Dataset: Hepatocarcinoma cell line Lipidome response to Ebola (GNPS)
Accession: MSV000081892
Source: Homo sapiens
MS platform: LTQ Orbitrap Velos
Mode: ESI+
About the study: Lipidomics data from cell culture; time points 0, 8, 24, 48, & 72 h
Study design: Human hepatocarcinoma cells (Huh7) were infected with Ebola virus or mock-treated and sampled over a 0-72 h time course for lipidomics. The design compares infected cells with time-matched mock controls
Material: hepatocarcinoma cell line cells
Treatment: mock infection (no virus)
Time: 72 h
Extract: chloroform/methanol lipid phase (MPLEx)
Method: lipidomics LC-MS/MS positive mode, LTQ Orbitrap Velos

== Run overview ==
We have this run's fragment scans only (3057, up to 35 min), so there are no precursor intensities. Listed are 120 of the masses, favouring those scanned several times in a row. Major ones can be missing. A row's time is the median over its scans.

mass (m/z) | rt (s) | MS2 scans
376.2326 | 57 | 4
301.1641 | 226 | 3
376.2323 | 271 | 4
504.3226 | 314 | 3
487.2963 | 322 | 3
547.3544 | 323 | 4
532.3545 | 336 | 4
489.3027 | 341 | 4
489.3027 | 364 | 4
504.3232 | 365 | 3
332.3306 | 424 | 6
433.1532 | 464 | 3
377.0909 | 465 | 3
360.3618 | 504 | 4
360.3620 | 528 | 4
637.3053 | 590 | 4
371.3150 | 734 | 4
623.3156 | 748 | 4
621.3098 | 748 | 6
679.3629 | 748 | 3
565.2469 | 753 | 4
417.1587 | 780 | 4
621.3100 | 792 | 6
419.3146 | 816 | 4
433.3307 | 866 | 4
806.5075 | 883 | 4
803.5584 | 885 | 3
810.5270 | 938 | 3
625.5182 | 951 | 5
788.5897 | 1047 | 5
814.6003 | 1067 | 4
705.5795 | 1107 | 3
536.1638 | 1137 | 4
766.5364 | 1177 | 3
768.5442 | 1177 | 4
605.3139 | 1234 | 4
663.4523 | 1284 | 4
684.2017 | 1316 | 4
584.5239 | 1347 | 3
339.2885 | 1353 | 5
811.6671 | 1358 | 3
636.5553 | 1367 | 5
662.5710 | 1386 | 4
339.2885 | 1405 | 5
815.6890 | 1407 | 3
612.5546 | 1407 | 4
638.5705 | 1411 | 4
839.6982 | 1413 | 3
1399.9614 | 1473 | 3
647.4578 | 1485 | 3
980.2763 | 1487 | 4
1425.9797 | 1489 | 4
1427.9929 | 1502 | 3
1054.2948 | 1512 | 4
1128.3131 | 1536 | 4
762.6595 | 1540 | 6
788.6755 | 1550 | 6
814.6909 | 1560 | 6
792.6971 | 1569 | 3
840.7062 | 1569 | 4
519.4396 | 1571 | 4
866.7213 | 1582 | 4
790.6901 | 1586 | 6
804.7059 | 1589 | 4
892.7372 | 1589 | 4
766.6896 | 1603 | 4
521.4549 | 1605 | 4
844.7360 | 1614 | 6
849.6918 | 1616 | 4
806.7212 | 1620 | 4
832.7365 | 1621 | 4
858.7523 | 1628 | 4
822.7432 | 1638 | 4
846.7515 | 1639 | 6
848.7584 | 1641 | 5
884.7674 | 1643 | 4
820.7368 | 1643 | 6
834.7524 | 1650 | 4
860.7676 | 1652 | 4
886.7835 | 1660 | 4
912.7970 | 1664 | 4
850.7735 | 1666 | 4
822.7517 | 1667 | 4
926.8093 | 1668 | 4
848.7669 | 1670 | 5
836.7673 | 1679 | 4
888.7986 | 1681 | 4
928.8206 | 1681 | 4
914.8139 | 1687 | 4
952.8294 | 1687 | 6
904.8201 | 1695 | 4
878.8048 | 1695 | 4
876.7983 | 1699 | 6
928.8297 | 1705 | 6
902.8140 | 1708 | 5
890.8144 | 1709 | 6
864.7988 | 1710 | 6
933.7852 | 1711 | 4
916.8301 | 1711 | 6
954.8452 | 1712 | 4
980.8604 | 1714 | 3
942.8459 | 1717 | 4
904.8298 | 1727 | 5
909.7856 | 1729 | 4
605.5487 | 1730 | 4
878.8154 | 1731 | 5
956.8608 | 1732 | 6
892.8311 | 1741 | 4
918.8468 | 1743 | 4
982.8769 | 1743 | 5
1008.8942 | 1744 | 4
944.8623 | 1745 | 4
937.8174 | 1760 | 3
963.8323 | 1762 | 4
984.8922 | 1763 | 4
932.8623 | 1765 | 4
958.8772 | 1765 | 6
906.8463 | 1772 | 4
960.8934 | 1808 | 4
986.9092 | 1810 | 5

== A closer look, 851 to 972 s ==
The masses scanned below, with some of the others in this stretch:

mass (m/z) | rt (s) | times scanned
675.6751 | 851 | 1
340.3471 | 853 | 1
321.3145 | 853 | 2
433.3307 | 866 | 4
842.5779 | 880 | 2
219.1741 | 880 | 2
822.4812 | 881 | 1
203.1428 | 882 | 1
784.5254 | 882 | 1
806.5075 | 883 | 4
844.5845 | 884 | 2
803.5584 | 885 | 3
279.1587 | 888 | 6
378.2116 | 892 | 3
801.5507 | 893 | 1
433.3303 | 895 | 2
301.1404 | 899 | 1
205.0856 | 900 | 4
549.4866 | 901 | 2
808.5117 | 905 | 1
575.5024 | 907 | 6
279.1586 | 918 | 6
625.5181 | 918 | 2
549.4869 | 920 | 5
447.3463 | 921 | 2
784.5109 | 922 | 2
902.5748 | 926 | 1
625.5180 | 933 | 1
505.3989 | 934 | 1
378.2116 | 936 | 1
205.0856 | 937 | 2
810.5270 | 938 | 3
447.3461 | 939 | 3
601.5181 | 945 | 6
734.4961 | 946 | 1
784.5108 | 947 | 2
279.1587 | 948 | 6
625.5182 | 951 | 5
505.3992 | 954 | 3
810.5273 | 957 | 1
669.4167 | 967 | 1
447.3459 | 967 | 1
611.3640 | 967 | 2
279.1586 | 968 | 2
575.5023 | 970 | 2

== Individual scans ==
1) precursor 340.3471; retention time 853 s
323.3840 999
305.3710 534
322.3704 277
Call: Tentative composition C22H44NO+. What was isolated is the M+2 isotope of that ion.

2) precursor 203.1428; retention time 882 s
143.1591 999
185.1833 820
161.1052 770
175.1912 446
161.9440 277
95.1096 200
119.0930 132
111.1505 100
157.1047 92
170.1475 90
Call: Tentative composition C14H19O+. This scan alone may not settle the call. Some main peaks are unassigned, so the spectrum may be mixed.

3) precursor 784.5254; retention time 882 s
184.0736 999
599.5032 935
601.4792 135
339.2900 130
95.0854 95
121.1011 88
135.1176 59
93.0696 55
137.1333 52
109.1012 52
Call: Small ions: 121.1011 C9H13+, 109.1012 C8H13+, 95.0854 C7H11+, 93.0696 C7H9+.

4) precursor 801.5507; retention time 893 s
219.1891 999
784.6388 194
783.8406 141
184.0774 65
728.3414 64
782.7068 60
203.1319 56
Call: Tentative composition C48H73N4O6+. This ion alone may not settle the call. Some main peaks are unassigned, so the spectrum may be mixed.

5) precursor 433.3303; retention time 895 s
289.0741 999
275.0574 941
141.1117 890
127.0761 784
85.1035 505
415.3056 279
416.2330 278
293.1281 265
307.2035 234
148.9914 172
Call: Tentative composition C27H45O4+. This scan alone may not settle the call. Some main peaks are unassigned, so the spectrum may be mixed.

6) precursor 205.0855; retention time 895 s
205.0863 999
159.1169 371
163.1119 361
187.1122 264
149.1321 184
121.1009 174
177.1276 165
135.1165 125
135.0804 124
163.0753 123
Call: Tentative composition C12H13O3+. This scan alone may not settle the call.

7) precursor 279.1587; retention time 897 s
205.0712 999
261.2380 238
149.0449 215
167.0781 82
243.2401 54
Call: The ion is C16H23O4+. This scan alone may not settle the call. Some main peaks are unassigned, so the spectrum may be mixed.

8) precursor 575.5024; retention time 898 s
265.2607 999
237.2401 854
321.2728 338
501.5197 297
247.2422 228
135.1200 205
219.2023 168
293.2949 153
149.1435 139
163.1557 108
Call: Tentative composition C37H67O4+. Some main peaks are unassigned, so the spectrum may be mixed.

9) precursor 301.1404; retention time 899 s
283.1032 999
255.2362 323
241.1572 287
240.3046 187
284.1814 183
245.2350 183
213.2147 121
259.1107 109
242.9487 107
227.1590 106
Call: Tentative composition C16H22NaO4+. Some main peaks are unassigned, so the spectrum may be mixed.

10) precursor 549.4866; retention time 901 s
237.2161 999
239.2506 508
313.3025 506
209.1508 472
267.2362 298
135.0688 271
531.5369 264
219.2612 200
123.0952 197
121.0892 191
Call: The ion is C35H65O4+. This scan alone may not settle the call. Some main peaks are unassigned, so the spectrum may be mixed.

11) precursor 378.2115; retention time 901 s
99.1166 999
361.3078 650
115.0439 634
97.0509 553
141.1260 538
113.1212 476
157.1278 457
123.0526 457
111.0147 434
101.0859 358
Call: Small ions: 99.1166 C7H15+, 97.0509 C3H5N4+.

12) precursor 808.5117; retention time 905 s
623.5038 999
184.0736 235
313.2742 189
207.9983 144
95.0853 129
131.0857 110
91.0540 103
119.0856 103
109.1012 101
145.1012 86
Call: [M+H]+ of PS 38:6, C44H74NO10P (rule-based lipid annotation).
Fragment ions: 91.0540 C7H7+; 95.0853 C7H11+; 109.1012 C8H13+; 119.0856 C9H11+; 131.0857 C10H11+; 145.1012 C11H13+; 313.2742 C19H37O3+; 623.5038 C41H67O4+

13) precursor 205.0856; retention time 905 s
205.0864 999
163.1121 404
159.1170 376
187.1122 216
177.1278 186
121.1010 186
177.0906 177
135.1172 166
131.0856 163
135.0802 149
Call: Tentative composition C12H13O3+. This scan alone may not settle the call.

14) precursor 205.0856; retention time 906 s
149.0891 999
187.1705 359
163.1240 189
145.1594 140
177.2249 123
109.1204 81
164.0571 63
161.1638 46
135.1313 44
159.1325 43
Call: Tentative composition C12H13O3+. This scan alone may not settle the call. Some main peaks are unassigned, so the spectrum may be mixed.

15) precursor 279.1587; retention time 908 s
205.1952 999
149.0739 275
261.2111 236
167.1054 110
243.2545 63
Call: The ion is C16H23O4+. This scan alone may not settle the call. Some main peaks are unassigned, so the spectrum may be mixed.

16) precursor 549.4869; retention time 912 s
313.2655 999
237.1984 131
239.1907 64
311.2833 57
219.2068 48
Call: The ion is C35H65O4+. This scan alone may not settle the call. Some main peaks are unassigned, so the spectrum may be mixed.

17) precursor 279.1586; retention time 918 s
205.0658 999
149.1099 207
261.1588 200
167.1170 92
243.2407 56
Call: The ion is C16H23O4+. This scan alone may not settle the call. Some main peaks are unassigned, so the spectrum may be mixed.

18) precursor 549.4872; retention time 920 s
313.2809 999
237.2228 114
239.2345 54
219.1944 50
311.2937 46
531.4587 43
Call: The ion is C35H65O4+. This scan alone may not settle the call. Some main peaks are unassigned, so the spectrum may be mixed.

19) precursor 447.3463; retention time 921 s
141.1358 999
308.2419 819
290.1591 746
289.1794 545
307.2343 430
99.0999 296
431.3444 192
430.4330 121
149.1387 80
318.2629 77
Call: Tentative composition C28H47O4+. Some main peaks are unassigned, so the spectrum may be mixed.

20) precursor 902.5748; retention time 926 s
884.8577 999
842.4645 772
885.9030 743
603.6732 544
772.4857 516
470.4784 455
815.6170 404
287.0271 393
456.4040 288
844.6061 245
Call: Tentative composition C47H85NO13P+. This ion alone may not settle the call. Some main peaks are unassigned, so the spectrum may be mixed.

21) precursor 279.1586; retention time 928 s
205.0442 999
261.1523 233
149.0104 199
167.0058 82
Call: The ion is C16H23O4+. This scan alone may not settle the call. Some main peaks are unassigned, so the spectrum may be mixed.

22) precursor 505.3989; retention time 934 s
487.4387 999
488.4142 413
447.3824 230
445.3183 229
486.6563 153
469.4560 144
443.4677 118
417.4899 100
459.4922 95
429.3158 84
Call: Tentative composition C30H53N2O4+. This scan alone may not settle the call. Some main peaks are unassigned, so the spectrum may be mixed.

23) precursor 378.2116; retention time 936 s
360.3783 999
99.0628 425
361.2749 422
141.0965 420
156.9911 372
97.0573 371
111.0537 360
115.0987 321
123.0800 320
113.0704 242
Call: Small ions: 113.0704 C5H9N2O+.

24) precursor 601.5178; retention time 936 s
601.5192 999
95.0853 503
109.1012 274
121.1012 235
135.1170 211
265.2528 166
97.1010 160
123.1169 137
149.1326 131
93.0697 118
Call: Ion C39H69O4+, likely [M+H-H2O]+ of C39H70O5; structure open.
Fragment ions: 93.0697 C7H9+; 95.0853 C7H11+; 97.1010 C7H13+; 109.1012 C8H13+; 121.1012 C9H13+; 123.1169 C9H15+; 135.1170 C10H15+; 149.1326 C11H17+; 265.2528 C18H33O+; 601.5192 C39H69O4+ (precursor)

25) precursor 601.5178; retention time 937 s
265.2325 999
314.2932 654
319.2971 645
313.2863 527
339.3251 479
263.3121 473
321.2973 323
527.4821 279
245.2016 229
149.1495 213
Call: Tentative composition C39H69O4+.

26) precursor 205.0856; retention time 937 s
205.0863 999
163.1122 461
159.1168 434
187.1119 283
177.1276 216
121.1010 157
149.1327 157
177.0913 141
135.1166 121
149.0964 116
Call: Tentative composition C12H13O3+. This scan alone may not settle the call.

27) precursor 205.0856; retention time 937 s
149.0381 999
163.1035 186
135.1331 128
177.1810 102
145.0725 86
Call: Tentative composition C12H13O3+.

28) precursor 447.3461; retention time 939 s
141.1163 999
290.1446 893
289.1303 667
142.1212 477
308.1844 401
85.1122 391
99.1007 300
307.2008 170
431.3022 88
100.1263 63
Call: Tentative composition C28H47O4+. This scan alone may not settle the call. Some main peaks are unassigned, so the spectrum may be mixed.

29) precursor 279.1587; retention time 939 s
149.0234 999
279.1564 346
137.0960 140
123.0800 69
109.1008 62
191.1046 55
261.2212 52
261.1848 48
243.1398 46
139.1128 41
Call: Ion C16H23O4+, likely [M+H]+ of C16H22O4; structure open. Class: Benzene and substituted derivatives.
Ranked candidates for C16H22O4 [M+H]+: Dibutyl phthalate, CCCCOC(=O)c1ccccc1C(=O)OCCCC (0.09); Octyl hydrogen phthalate, CCCCCCCCOC(=O)c1ccccc1C(=O)O (0.04); Diisobutyl phthalate, CC(C)COC(=O)c1ccccc1C(=O)OCC(C)C (0.04); something else (0.83)
Fragment ions: 109.1008 C8H13+; 123.0800 C8H11O+; 137.0960 C9H13O+; 149.0234 C8H5O3+; 279.1564 C16H23O4+ (precursor)

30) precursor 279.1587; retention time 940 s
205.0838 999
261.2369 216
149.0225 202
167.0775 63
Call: Ion C16H23O4+, likely [M+H]+ of C16H22O4; structure open. Some main peaks are unassigned, so the spectrum may be mixed.

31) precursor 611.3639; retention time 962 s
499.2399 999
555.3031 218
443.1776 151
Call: Tentative composition C40H52O3P+. Class: Benzene and substituted derivatives.
Ranked candidates for C40H51O3P [M+H]+: CC(C)(C)c1ccc(OP(Oc2ccc(-c3ccccc3)cc2)Oc2ccc(C(C)(C)C)cc2C(C)(C)C)c(C(C)(C)C)c1 (in silico) (0.10); something else (0.90)
Fragment ions: 443.1776 C28H28O3P+; 499.2399 C32H36O3P+; 555.3031 C36H44O3P+

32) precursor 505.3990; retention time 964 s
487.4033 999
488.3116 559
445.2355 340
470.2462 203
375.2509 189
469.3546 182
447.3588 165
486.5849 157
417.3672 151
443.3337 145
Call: Tentative composition C30H53N2O4+. This scan alone may not settle the call. Some main peaks are unassigned, so the spectrum may be mixed.

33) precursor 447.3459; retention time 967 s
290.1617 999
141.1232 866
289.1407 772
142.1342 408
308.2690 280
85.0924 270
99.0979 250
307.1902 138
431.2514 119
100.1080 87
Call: Tentative composition C28H47O4+. This scan alone may not settle the call. Some main peaks are unassigned, so the spectrum may be mixed.

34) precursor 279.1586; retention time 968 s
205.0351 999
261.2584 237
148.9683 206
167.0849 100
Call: The ion is C16H23O4+. This scan alone may not settle the call. Some main peaks are unassigned, so the spectrum may be mixed.

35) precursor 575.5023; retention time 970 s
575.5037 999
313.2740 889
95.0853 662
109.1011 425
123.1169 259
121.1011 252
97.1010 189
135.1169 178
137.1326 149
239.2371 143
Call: The ion is C37H67O4+. Class: Glycerolipids.
Fragment ions: 95.0853 C7H11+; 97.1010 C7H13+; 109.1011 C8H13+; 121.1011 C9H13+; 123.1169 C9H15+; 135.1169 C10H15+; 137.1326 C10H17+; 239.2371 C16H31O+; 313.2740 C19H37O3+; 575.5037 C37H67O4+ (precursor)

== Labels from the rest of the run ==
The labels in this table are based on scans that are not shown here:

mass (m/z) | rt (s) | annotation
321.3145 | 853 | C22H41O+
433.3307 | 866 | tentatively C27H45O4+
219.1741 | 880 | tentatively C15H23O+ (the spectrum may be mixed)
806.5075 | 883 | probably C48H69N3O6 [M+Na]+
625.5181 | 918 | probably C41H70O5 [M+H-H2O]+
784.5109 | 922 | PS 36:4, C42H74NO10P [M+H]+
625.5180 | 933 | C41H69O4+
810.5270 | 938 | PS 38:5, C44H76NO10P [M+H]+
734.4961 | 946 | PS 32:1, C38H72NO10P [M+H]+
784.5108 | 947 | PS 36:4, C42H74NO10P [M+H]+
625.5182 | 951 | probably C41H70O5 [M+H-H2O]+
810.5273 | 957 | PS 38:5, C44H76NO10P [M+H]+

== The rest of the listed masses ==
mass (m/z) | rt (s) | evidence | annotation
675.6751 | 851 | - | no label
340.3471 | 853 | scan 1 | perhaps an isotope peak of C22H44NO+
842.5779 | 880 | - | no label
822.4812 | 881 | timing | probably [M+K]+ of the molecule that gives 806.5075 (C48H69N3O6)
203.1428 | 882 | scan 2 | tentatively C14H19O+ (the spectrum may be mixed)
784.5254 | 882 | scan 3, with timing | probably [M+H]+ of the molecule that gives 806.5075 (C48H69N3O6)
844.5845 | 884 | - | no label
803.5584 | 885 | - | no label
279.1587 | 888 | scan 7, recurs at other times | probably C16H23O4+ (the spectrum may be mixed) (perhaps background, or a peak's tail)
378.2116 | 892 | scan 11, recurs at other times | no label (perhaps background, or a peak's tail)
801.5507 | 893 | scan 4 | tentatively C48H73N4O6+ (the spectrum may be mixed)
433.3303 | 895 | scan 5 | tentatively C27H45O4+ (the spectrum may be mixed)
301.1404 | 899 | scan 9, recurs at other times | tentatively C16H22NaO4+ (the spectrum may be mixed) (perhaps background, or a peak's tail)
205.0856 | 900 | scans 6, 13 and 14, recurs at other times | tentatively C12H13O3+ (perhaps background, or a peak's tail)
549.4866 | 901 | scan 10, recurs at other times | probably C35H65O4+ (the spectrum may be mixed) (perhaps background, or a peak's tail)
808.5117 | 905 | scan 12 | PS 38:6, C44H74NO10P [M+H]+
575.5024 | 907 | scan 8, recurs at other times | tentatively C37H67O4+ (the spectrum may be mixed) (perhaps background, or a peak's tail)
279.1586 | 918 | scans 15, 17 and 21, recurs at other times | probably C16H23O4+ (the spectrum may be mixed) (perhaps background, or a peak's tail)
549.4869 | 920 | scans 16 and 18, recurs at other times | probably C35H65O4+ (the spectrum may be mixed) (perhaps background, or a peak's tail)
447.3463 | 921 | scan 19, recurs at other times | tentatively C28H47O4+ (the spectrum may be mixed) (perhaps background, or a peak's tail)
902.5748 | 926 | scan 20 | tentatively C47H85NO13P+ (the spectrum may be mixed)
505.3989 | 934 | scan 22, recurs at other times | tentatively C30H53N2O4+ (the spectrum may be mixed) (perhaps background, or a peak's tail)
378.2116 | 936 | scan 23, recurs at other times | no label (perhaps background, or a peak's tail)
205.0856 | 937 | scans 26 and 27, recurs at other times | tentatively C12H13O3+ (perhaps background, or a peak's tail)
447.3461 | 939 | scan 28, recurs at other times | tentatively C28H47O4+ (the spectrum may be mixed) (perhaps background, or a peak's tail)
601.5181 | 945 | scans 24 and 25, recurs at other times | probably C39H70O5 [M+H-H2O]+ (perhaps background, or a peak's tail)
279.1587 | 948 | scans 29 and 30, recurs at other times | probably C16H22O4 [M+H]+ (perhaps background, or a peak's tail)
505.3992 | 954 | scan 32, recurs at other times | tentatively C30H53N2O4+ (the spectrum may be mixed) (perhaps background, or a peak's tail)
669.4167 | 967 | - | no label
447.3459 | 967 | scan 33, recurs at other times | tentatively C28H47O4+ (the spectrum may be mixed) (perhaps background, or a peak's tail)
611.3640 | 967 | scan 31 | tentatively C40H52O3P+
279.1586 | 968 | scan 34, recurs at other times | probably C16H23O4+ (the spectrum may be mixed) (perhaps background, or a peak's tail)
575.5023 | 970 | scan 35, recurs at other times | C37H67O4+ (perhaps background, or a peak's tail)

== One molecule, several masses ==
- At 883 s, 3 masses probably come from one molecule, C48H69N3O6: 806.5075 [M+Na]+, 784.5254 [M+H]+ and 822.4812 [M+K]+.